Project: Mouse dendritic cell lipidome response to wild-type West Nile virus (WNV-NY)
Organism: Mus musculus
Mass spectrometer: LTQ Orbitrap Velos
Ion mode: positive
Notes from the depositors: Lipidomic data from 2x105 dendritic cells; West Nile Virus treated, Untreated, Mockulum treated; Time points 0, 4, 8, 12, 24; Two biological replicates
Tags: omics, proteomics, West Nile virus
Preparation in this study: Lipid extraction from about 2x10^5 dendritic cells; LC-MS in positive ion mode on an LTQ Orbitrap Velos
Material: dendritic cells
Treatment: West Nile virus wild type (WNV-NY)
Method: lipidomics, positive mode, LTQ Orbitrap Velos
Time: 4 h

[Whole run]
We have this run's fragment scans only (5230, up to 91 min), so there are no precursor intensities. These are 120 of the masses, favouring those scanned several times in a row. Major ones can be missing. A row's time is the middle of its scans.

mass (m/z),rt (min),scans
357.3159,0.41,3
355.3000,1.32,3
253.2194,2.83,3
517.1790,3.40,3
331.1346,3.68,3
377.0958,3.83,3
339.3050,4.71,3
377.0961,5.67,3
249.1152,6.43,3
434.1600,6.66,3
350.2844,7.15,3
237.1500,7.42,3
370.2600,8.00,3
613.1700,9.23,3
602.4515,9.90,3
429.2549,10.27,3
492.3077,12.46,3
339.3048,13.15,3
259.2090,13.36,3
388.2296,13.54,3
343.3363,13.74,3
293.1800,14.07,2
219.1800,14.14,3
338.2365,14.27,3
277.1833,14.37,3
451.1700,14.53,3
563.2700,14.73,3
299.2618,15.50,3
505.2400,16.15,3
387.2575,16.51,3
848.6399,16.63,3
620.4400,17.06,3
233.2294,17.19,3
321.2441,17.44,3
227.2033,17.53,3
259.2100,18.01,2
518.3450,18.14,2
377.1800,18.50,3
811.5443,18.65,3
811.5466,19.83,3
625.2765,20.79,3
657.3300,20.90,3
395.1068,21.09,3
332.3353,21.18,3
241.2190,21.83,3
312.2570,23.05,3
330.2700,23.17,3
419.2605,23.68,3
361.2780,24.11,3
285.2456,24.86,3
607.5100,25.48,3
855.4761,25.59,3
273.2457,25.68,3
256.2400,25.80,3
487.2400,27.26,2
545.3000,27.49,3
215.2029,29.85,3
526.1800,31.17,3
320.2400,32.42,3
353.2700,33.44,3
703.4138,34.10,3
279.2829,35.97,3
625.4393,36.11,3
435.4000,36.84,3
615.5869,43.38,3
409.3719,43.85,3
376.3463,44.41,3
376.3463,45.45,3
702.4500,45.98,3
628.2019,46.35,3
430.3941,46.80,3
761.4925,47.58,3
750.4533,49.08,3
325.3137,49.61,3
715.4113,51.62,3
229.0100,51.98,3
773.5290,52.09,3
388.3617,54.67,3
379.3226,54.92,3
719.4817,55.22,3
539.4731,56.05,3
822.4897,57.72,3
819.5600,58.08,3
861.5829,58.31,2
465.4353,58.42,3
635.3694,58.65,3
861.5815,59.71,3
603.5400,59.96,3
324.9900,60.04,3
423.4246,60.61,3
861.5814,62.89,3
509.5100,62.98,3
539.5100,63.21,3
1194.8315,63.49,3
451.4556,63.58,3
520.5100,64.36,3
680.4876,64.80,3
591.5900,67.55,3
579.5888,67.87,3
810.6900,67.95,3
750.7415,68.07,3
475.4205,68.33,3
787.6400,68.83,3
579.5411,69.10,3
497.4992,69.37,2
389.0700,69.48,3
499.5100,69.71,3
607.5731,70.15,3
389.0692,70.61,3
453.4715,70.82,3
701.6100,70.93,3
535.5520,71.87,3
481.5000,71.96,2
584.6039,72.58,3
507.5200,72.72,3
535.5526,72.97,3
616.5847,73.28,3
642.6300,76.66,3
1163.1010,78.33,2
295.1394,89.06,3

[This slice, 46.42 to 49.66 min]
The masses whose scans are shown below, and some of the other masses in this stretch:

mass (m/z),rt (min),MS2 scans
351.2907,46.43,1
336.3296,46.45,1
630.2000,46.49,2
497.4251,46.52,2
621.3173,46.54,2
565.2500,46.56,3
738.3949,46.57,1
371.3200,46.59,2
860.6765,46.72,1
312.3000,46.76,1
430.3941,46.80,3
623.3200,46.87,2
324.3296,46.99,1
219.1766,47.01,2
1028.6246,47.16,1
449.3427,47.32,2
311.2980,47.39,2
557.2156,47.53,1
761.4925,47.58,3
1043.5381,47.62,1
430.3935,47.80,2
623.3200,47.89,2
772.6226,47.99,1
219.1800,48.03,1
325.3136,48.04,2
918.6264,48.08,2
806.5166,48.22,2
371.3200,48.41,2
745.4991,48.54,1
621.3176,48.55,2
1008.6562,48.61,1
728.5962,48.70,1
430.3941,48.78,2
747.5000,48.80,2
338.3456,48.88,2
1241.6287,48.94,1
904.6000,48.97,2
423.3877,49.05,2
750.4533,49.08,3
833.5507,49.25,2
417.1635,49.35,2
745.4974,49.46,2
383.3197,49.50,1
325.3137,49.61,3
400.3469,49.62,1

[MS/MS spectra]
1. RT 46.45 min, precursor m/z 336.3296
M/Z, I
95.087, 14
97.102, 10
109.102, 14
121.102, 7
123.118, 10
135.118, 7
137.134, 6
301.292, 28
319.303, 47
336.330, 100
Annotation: Best ion formula, uncertain: C22H42NO+.
Peak assignments:
m/z 336.330 C22H42NO+ (precursor)
m/z 319.303 C22H39O+ (loss of NH3)
m/z 301.292 C22H37+ (loss of H2O + NH3)
m/z 137.134 C10H17+
m/z 135.118 C10H15+
m/z 123.118 C9H15+
m/z 121.102 C9H13+
m/z 109.102 C8H13+
m/z 97.102 C7H13+
m/z 95.087 C7H11+

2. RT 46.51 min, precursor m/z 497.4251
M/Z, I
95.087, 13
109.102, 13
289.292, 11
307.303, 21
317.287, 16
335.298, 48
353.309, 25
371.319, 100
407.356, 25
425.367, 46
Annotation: Tentative formulas, best first: C30H57O5+, score 0.84. Top candidate: [M+H]+ of C30H56O5. If C30H57O5+: fragments: 425.367 C26H49O4+, 407.356 C26H47O3+, 371.319 C22H43O4+, 353.309 C22H41O3+, 335.298 C22H39O2+, 307.303 C21H39O+, 289.292 C21H37+, 109.102 C8H13+, 95.087 C7H11+.

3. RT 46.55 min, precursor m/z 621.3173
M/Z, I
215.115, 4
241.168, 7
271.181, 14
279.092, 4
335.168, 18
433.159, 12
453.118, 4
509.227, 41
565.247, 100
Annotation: Likely formula C33H50O7P2 ([M+H]+, ion C33H51O7P2+). Likely class: Benzene and substituted derivatives. A better scan would help confirm this.
Structure candidates for C33H50O7P2 [M+H]+, most likely first:
CC(C)(C)c1ccc(OP2OCC3(CO2)COP(=O)(Oc2ccc(C(C)(C)C)cc2C(C)(C)C)OC3)c(C(C)(C)C)c1: 29%
CC(C)(C)c1ccc(OP2(=O)OCC3(CO2)COP(=O)(c2ccc(C(C)(C)C)cc2C(C)(C)C)OC3)c(C(C)(C)C)c1 (in silico): 3%
something else: 68%
Peak assignments:
m/z 565.247 C29H43O7P2+ (loss of C4H8)
m/z 509.227 C26H39O6P2+
m/z 433.159 C19H31O7P2+

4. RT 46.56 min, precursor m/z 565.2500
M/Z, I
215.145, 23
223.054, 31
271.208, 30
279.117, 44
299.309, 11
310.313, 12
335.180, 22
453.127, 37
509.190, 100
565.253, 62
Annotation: Best ion formula, uncertain: C29H43O7P2+.
Peak assignments:
m/z 565.253 C29H43O7P2+ (precursor)
m/z 509.190 C25H35O7P2+ (loss of C4H8)
m/z 453.127 C21H27O7P2+
m/z 271.208 C19H27O+
m/z 215.145 C15H19O+

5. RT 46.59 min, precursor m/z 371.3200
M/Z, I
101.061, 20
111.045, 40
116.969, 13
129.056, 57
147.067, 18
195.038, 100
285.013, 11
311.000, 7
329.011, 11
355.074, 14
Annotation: Composition C22H43O4+; not identified further. Some main peaks are unassigned, so the spectrum may be mixed.

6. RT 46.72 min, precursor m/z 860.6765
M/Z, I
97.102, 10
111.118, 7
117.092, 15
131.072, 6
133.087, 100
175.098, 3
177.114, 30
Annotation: [M+NH4]+ of C44H90O14; a weak lead is CCCCCCCCCCCCCCCCCCOCCOCCOCCOCCOCCOCCOCCOCCOCCOCCOCCOCCOCCO or something close to it. Likely class: Organooxygen compounds.
Structure candidates for C44H90O14 [M+NH4]+, most likely first:
CCCCCCCCCCCCCCCCCCOCCOCCOCCOCCOCCOCCOCCOCCOCCOCCOCCOCCOCCO: 38%
something else: 62%
Peak assignments:
m/z 177.114 C8H17O4+
m/z 133.087 C6H13O3+
m/z 131.072 C6H11O3+
m/z 117.092 C6H13O2+
m/z 111.118 C8H15+
m/z 97.102 C7H13+

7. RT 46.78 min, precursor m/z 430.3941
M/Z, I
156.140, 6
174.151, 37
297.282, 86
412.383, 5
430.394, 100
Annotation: Likely formula C25H51NO4 ([M+H]+, ion C25H52NO4+). Likely class: Fatty Acyls.
Structure candidates for C25H51NO4 [M+H]+, most likely first:
CCCCCCCCCCCCCCCC(=O)OC(C)CN(CC(C)O)CC(C)O (in silico): 17%
something else: 83%
Peak assignments:
m/z 430.394 C25H52NO4+ (precursor)
m/z 412.383 C25H50NO3+ (loss of H2O)
m/z 297.282 C19H37O2+
m/z 174.151 C9H20NO2+
m/z 156.140 C9H18NO+

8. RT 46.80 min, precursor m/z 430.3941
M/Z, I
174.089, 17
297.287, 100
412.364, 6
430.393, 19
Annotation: Composition C25H52NO4+; not identified further. A better scan would help confirm this.

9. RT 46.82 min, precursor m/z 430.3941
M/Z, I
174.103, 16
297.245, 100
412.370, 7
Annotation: Composition C25H52NO4+; not identified further. A better scan would help confirm this. Some main peaks are unassigned, so the spectrum may be mixed.

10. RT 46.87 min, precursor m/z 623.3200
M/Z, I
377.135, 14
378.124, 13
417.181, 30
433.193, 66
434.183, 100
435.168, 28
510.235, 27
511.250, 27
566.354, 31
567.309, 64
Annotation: Best ion formula, uncertain: C33H51O7P2+. The selected precursor is its M+2 isotope peak.

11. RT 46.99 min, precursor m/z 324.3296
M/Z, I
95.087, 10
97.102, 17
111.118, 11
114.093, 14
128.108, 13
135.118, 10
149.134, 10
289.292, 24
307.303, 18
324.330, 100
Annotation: Likely formula C21H41NO ([M+H]+, ion C21H42NO+). Likely class: Fatty Acyls.
Peak assignments:
m/z 324.330 C21H42NO+ (precursor)
m/z 307.303 C21H39O+ (loss of NH3)
m/z 289.292 C21H37+ (loss of H2O + NH3)
m/z 149.134 C11H17+
m/z 135.118 C10H15+
m/z 128.108 C7H14NO+
m/z 114.093 C6H12NO+
m/z 111.118 C8H15+
m/z 97.102 C7H13+
m/z 95.087 C7H11+

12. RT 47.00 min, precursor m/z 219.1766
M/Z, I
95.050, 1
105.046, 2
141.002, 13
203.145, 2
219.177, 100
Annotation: Best ion formula, uncertain: C15H23O+.

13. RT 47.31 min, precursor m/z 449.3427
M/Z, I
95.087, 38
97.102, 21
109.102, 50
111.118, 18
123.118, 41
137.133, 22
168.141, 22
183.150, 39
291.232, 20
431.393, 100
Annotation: Best ion formula, uncertain: C26H45N2O4+. A better scan would help confirm this.
Peak assignments:
m/z 183.150 C10H19N2O+
m/z 168.141 C10H18NO+
m/z 137.133 C10H17+
m/z 123.118 C9H15+
m/z 111.118 C8H15+
m/z 109.102 C8H13+
m/z 97.102 C7H13+
m/z 95.087 C7H11+

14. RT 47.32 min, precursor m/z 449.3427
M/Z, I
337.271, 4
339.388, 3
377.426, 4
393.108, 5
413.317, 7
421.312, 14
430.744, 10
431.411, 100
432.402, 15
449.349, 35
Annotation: Best ion formula, uncertain: C26H45N2O4+. A better scan would help confirm this. Some main peaks are unassigned, so the spectrum may be mixed.

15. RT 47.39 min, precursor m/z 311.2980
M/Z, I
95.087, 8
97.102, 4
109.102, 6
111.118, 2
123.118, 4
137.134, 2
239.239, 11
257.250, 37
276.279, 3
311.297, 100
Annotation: Composition C20H39O2+; not identified further.
Peak assignments:
m/z 311.297 C20H39O2+ (precursor)
m/z 257.250 C16H33O2+ (loss of C4H6)
m/z 239.239 C16H31O+ (loss of C4H8O)
m/z 137.134 C10H17+
m/z 123.118 C9H15+
m/z 111.118 C8H15+
m/z 109.102 C8H13+
m/z 97.102 C7H13+
m/z 95.087 C7H11+

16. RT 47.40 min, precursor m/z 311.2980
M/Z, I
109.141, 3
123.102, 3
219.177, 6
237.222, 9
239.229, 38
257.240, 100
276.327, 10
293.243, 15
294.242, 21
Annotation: Composition C20H39O2+; not identified further. A better scan would help confirm this. Some main peaks are unassigned, so the spectrum may be mixed.

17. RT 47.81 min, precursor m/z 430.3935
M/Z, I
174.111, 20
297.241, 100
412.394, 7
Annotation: Composition C25H52NO4+; not identified further. A better scan would help confirm this. Some main peaks are unassigned, so the spectrum may be mixed.

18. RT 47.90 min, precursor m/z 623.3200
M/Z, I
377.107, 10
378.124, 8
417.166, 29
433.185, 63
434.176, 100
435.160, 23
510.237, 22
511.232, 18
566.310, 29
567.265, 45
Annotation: Best ion formula, uncertain: C33H51O7P2+. The selected precursor is its M+2 isotope peak.

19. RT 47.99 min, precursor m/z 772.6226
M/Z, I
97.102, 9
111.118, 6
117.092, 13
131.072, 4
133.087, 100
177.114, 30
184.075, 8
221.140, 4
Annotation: [M+NH4]+ of C40H82O12; a weak lead is CCCCCCCCCCCCCCCCCCOCCOCCOCCOCCOCCOCCOCCOCCOCCOCCOCCO or something close to it. Likely class: Organooxygen compounds.
Structure candidates for C40H82O12 [M+NH4]+, most likely first:
CCCCCCCCCCCCCCCCCCOCCOCCOCCOCCOCCOCCOCCOCCOCCOCCOCCO: 36%
something else: 64%
Peak assignments:
m/z 177.114 C8H17O4+
m/z 133.087 C6H13O3+
m/z 117.092 C6H13O2+
m/z 111.118 C8H15+
m/z 97.102 C7H13+

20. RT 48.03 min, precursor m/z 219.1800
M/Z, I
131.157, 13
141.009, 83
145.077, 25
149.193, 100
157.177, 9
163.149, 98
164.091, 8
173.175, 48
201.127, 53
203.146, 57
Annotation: Neutral losses: CH2O2 to 173.175.

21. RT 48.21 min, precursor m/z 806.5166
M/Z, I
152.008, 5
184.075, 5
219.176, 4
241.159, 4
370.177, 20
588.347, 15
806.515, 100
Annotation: [M+Na]+ of C48H69N3O6; a weak lead is CC(C)Cc1cc(Cn2c(=O)n(Cc3cc(CC(C)C)c(O)c(C(C)(C)C)c3)c(=O)n(Cc3cc(CC(C)C)c(O)c(C(C)(C)C)c3)c2=O)cc(C(C)(C)C)c1O or something close to it. Likely class: Benzene and substituted derivatives.
Peak assignments:
m/z 806.515 C48H69N3NaO6+ (precursor)
m/z 152.008 C3H3N3NaO3+

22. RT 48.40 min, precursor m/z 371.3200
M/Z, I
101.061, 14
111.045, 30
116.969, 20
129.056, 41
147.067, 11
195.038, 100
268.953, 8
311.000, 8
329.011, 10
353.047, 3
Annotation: Composition C22H43O4+; not identified further. Some main peaks are unassigned, so the spectrum may be mixed.

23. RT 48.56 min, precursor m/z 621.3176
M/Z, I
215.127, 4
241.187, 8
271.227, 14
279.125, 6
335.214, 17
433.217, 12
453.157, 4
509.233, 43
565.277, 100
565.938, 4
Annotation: Composition C33H51O7P2+; not identified further. A better scan would help confirm this.

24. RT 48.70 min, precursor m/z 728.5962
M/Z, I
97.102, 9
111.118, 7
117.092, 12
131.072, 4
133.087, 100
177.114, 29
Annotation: [M+NH4]+ of C38H78O11; a weak lead is CCCCCCCCCCCCCCCCCCOCCOCCOCCOCCOCCOCCOCCOCCOCCOCCO or something close to it. Likely class: Organooxygen compounds.
Structure candidates for C38H78O11 [M+NH4]+, most likely first:
CCCCCCCCCCCCCCCCCCOCCOCCOCCOCCOCCOCCOCCOCCOCCOCCO: 37%
something else: 63%
Peak assignments:
m/z 131.072 C6H11O3+
m/z 117.092 C6H13O2+
m/z 111.118 C8H15+
m/z 97.102 C7H13+

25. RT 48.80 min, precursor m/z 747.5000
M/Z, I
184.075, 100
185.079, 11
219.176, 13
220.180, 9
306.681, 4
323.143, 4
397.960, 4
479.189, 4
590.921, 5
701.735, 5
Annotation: Tentative formulas, best first: C41H73NaO8P+, score 0.11.

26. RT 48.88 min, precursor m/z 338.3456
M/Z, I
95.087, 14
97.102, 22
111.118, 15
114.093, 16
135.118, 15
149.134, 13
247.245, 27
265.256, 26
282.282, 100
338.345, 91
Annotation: Likely formula C22H43NO ([M+H]+, ion C22H44NO+).
Structure candidates for C22H43NO [M+H]+, most likely first:
N-tert-butyloctadec-9-enamide, CCCCCCCCC=CCCCCCCCC(=O)NC(C)(C)C: 12%
something else: 88%
Peak assignments:
m/z 338.345 C22H44NO+ (precursor)
m/z 282.282 C18H36NO+ (loss of C4H8)
m/z 265.256 C18H33O+ (loss of C4H11N)
m/z 149.134 C11H17+
m/z 135.118 C10H15+
m/z 114.093 C6H12NO+
m/z 111.118 C8H15+
m/z 97.102 C7H13+
m/z 95.087 C7H11+

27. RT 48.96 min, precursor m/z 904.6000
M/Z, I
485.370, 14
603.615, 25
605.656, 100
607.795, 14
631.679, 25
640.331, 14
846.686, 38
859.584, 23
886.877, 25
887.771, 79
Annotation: Best ion formula, uncertain: C47H87NO13P+.

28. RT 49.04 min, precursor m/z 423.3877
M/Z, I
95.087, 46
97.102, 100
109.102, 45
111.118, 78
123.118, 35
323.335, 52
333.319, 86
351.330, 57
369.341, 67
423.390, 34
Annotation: Best ion formula, uncertain: C27H51O3+.
Peak assignments:
m/z 423.390 C27H51O3+ (precursor)
m/z 369.341 C23H45O3+ (loss of C4H6)
m/z 351.330 C23H43O2+ (loss of C4H8O)
m/z 333.319 C23H41O+ (loss of C4H10O2)
m/z 323.335 C22H43O+
m/z 123.118 C9H15+
m/z 111.118 C8H15+
m/z 109.102 C8H13+
m/z 97.102 C7H13+
m/z 95.087 C7H11+

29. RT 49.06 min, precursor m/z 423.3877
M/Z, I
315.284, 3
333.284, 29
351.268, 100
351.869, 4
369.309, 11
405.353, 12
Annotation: Best ion formula, uncertain: C27H51O3+. A better scan would help confirm this. Some main peaks are unassigned, so the spectrum may be mixed.

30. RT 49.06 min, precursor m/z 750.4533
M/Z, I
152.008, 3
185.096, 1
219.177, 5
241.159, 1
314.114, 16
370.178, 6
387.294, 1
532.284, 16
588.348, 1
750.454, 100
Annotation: Likely formula C44H61N3O6 ([M+Na]+, ion C44H61N3NaO6+).
Structure candidates for C44H61N3O6 [M+Na]+, most likely first:
CC(C)(C)c1cc(Cn2c(=O)n(Cc3cc(C(C)(C)C)c(O)c(C(C)(C)C)c3)c(=O)n(Cc3cc(C(C)(C)C)c(O)c(C(C)(C)C)c3)c2=O)ccc1O: 24%
CCCCc1cc(O)ccc1Cn1c(=O)n(Cc2cc(CCCC)c(O)c(CCCC)c2)c(=O)n(Cc2cc(CCCC)c(O)c(CCCC)c2)c1=O: 3%
something else: 73%
Peak assignments:
m/z 750.454 C44H61N3NaO6+ (precursor)
m/z 152.008 C3H3N3NaO3+

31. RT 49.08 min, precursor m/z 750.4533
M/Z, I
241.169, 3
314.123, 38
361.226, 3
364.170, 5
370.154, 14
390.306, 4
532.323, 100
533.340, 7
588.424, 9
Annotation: Likely formula C44H61N3O6 ([M+Na]+, ion C44H61N3NaO6+). A better scan would help confirm this.
Structure candidates for C44H61N3O6 [M+Na]+, most likely first:
CC(C)(C)c1cc(Cn2c(=O)n(Cc3cc(C(C)(C)C)c(O)c(C(C)(C)C)c3)c(=O)n(Cc3cc(C(C)(C)C)c(O)c(C(C)(C)C)c3)c2=O)ccc1O: 17%
something else: 83%
Peak assignments:
m/z 370.154 C21H21N3NaO2+
m/z 314.123 C21H16NO2+

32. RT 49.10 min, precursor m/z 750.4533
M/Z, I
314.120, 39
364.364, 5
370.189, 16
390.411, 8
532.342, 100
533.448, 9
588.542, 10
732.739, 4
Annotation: Likely formula C44H61N3O6 ([M+Na]+, ion C44H61N3NaO6+). A better scan would help confirm this.
Structure candidates for C44H61N3O6 [M+Na]+, most likely first:
CC(C)(C)c1cc(Cn2c(=O)n(Cc3cc(C(C)(C)C)c(O)c(C(C)(C)C)c3)c(=O)n(Cc3cc(C(C)(C)C)c(O)c(C(C)(C)C)c3)c2=O)ccc1O: 17%
something else: 83%
Peak assignments:
m/z 364.364 C24H46NO+

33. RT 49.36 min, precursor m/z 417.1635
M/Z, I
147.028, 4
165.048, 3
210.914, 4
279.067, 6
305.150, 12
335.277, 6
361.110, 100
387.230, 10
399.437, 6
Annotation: Composition C19H31O6P2+; not identified further. A better scan would help confirm this.

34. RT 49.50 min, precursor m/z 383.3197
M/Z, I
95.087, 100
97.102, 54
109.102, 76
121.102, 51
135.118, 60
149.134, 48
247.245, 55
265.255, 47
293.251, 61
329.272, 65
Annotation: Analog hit: MG 18:1 | [M+H-H2O]+ | delta +44.0262 | +C2H4O. (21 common, 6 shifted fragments) Ion formula C23H43O4+. Treat the relationship as a lead only.
Peak assignments:
m/z 265.255 C18H33O+
m/z 247.245 C18H31+
m/z 149.134 C11H17+
m/z 135.118 C10H15+
m/z 121.102 C9H13+
m/z 109.102 C8H13+
m/z 97.102 C7H13+
m/z 95.087 C7H11+

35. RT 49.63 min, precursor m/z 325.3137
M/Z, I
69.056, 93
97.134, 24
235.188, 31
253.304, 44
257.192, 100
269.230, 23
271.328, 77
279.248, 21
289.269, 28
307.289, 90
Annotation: Composition C21H41O2+; not identified further. A better scan would help confirm this. Some main peaks are unassigned, so the spectrum may be mixed.

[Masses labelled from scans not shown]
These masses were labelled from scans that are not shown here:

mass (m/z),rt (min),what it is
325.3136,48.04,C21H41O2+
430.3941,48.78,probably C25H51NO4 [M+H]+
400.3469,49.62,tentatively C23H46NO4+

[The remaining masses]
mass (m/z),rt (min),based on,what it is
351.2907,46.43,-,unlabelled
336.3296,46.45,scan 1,tentatively C22H42NO+
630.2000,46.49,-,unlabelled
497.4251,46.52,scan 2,unlabelled
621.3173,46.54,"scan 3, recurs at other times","probably C33H50O7P2 [M+H]+ (perhaps background, or a peak's tail)"
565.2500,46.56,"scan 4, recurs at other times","tentatively C29H43O7P2+ (perhaps background, or a peak's tail)"
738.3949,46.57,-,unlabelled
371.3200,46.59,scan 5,probably C22H43O4+ (the spectrum may be mixed)
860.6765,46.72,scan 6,"tentatively CCCCCCCCCCCCCCCCCCOCCOCCOCCOCCOCCOCCOCCOCCOCCOCCOCCOCCOCCO or an isomer, C44H90O14 [M+NH4]+, usually a lab contaminant"
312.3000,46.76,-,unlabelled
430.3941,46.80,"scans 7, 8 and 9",probably C25H51NO4 [M+H]+
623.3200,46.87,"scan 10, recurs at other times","perhaps an isotope peak of C33H51O7P2+ (perhaps background, or a peak's tail)"
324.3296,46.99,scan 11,probably C21H41NO [M+H]+
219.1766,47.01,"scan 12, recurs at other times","tentatively C15H23O+ (perhaps background, or a peak's tail)"
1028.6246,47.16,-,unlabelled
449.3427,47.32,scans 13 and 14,tentatively C26H45N2O4+
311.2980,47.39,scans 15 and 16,C20H39O2+
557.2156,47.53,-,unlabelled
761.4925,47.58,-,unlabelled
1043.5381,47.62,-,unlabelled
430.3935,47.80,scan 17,probably C25H52NO4+ (the spectrum may be mixed)
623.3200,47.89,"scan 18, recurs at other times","perhaps an isotope peak of C33H51O7P2+ (perhaps background, or a peak's tail)"
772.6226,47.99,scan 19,"tentatively CCCCCCCCCCCCCCCCCCOCCOCCOCCOCCOCCOCCOCCOCCOCCOCCOCCO or an isomer, C40H82O12 [M+NH4]+, usually a lab contaminant"
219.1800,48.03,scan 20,unlabelled
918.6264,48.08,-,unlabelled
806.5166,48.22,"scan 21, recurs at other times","tentatively CC(C)Cc1cc(Cn2c(=O)n(Cc3cc(CC(C)C)c(O)c(C(C)(C)C)c3)c(=O)n(Cc3cc(CC(C)C)c(O)c(C(C)(C)C)c3)c2=O)cc(C(C)(C)C)c1O or an isomer, C48H69N3O6 [M+Na]+, usually a lab contaminant (perhaps background, or a peak's tail)"
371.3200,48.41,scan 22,probably C22H43O4+ (the spectrum may be mixed)
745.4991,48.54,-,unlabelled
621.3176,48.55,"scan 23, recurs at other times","probably C33H51O7P2+ (perhaps background, or a peak's tail)"
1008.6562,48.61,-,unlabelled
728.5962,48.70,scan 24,"tentatively CCCCCCCCCCCCCCCCCCOCCOCCOCCOCCOCCOCCOCCOCCOCCOCCO or an isomer, C38H78O11 [M+NH4]+, usually a lab contaminant"
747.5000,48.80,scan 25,unlabelled
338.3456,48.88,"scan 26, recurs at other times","probably C22H43NO [M+H]+ (perhaps background, or a peak's tail)"
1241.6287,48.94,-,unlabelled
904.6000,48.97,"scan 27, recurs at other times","tentatively C47H87NO13P+ (perhaps background, or a peak's tail)"
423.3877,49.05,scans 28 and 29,tentatively C27H51O3+
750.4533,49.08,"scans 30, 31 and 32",probably C44H61N3O6 [M+Na]+
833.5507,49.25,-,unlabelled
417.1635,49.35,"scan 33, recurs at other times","probably C19H31O6P2+ (perhaps background, or a peak's tail)"
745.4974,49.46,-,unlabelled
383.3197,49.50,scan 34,C23H43O4+
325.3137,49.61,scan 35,probably C21H41O2+ (the spectrum may be mixed)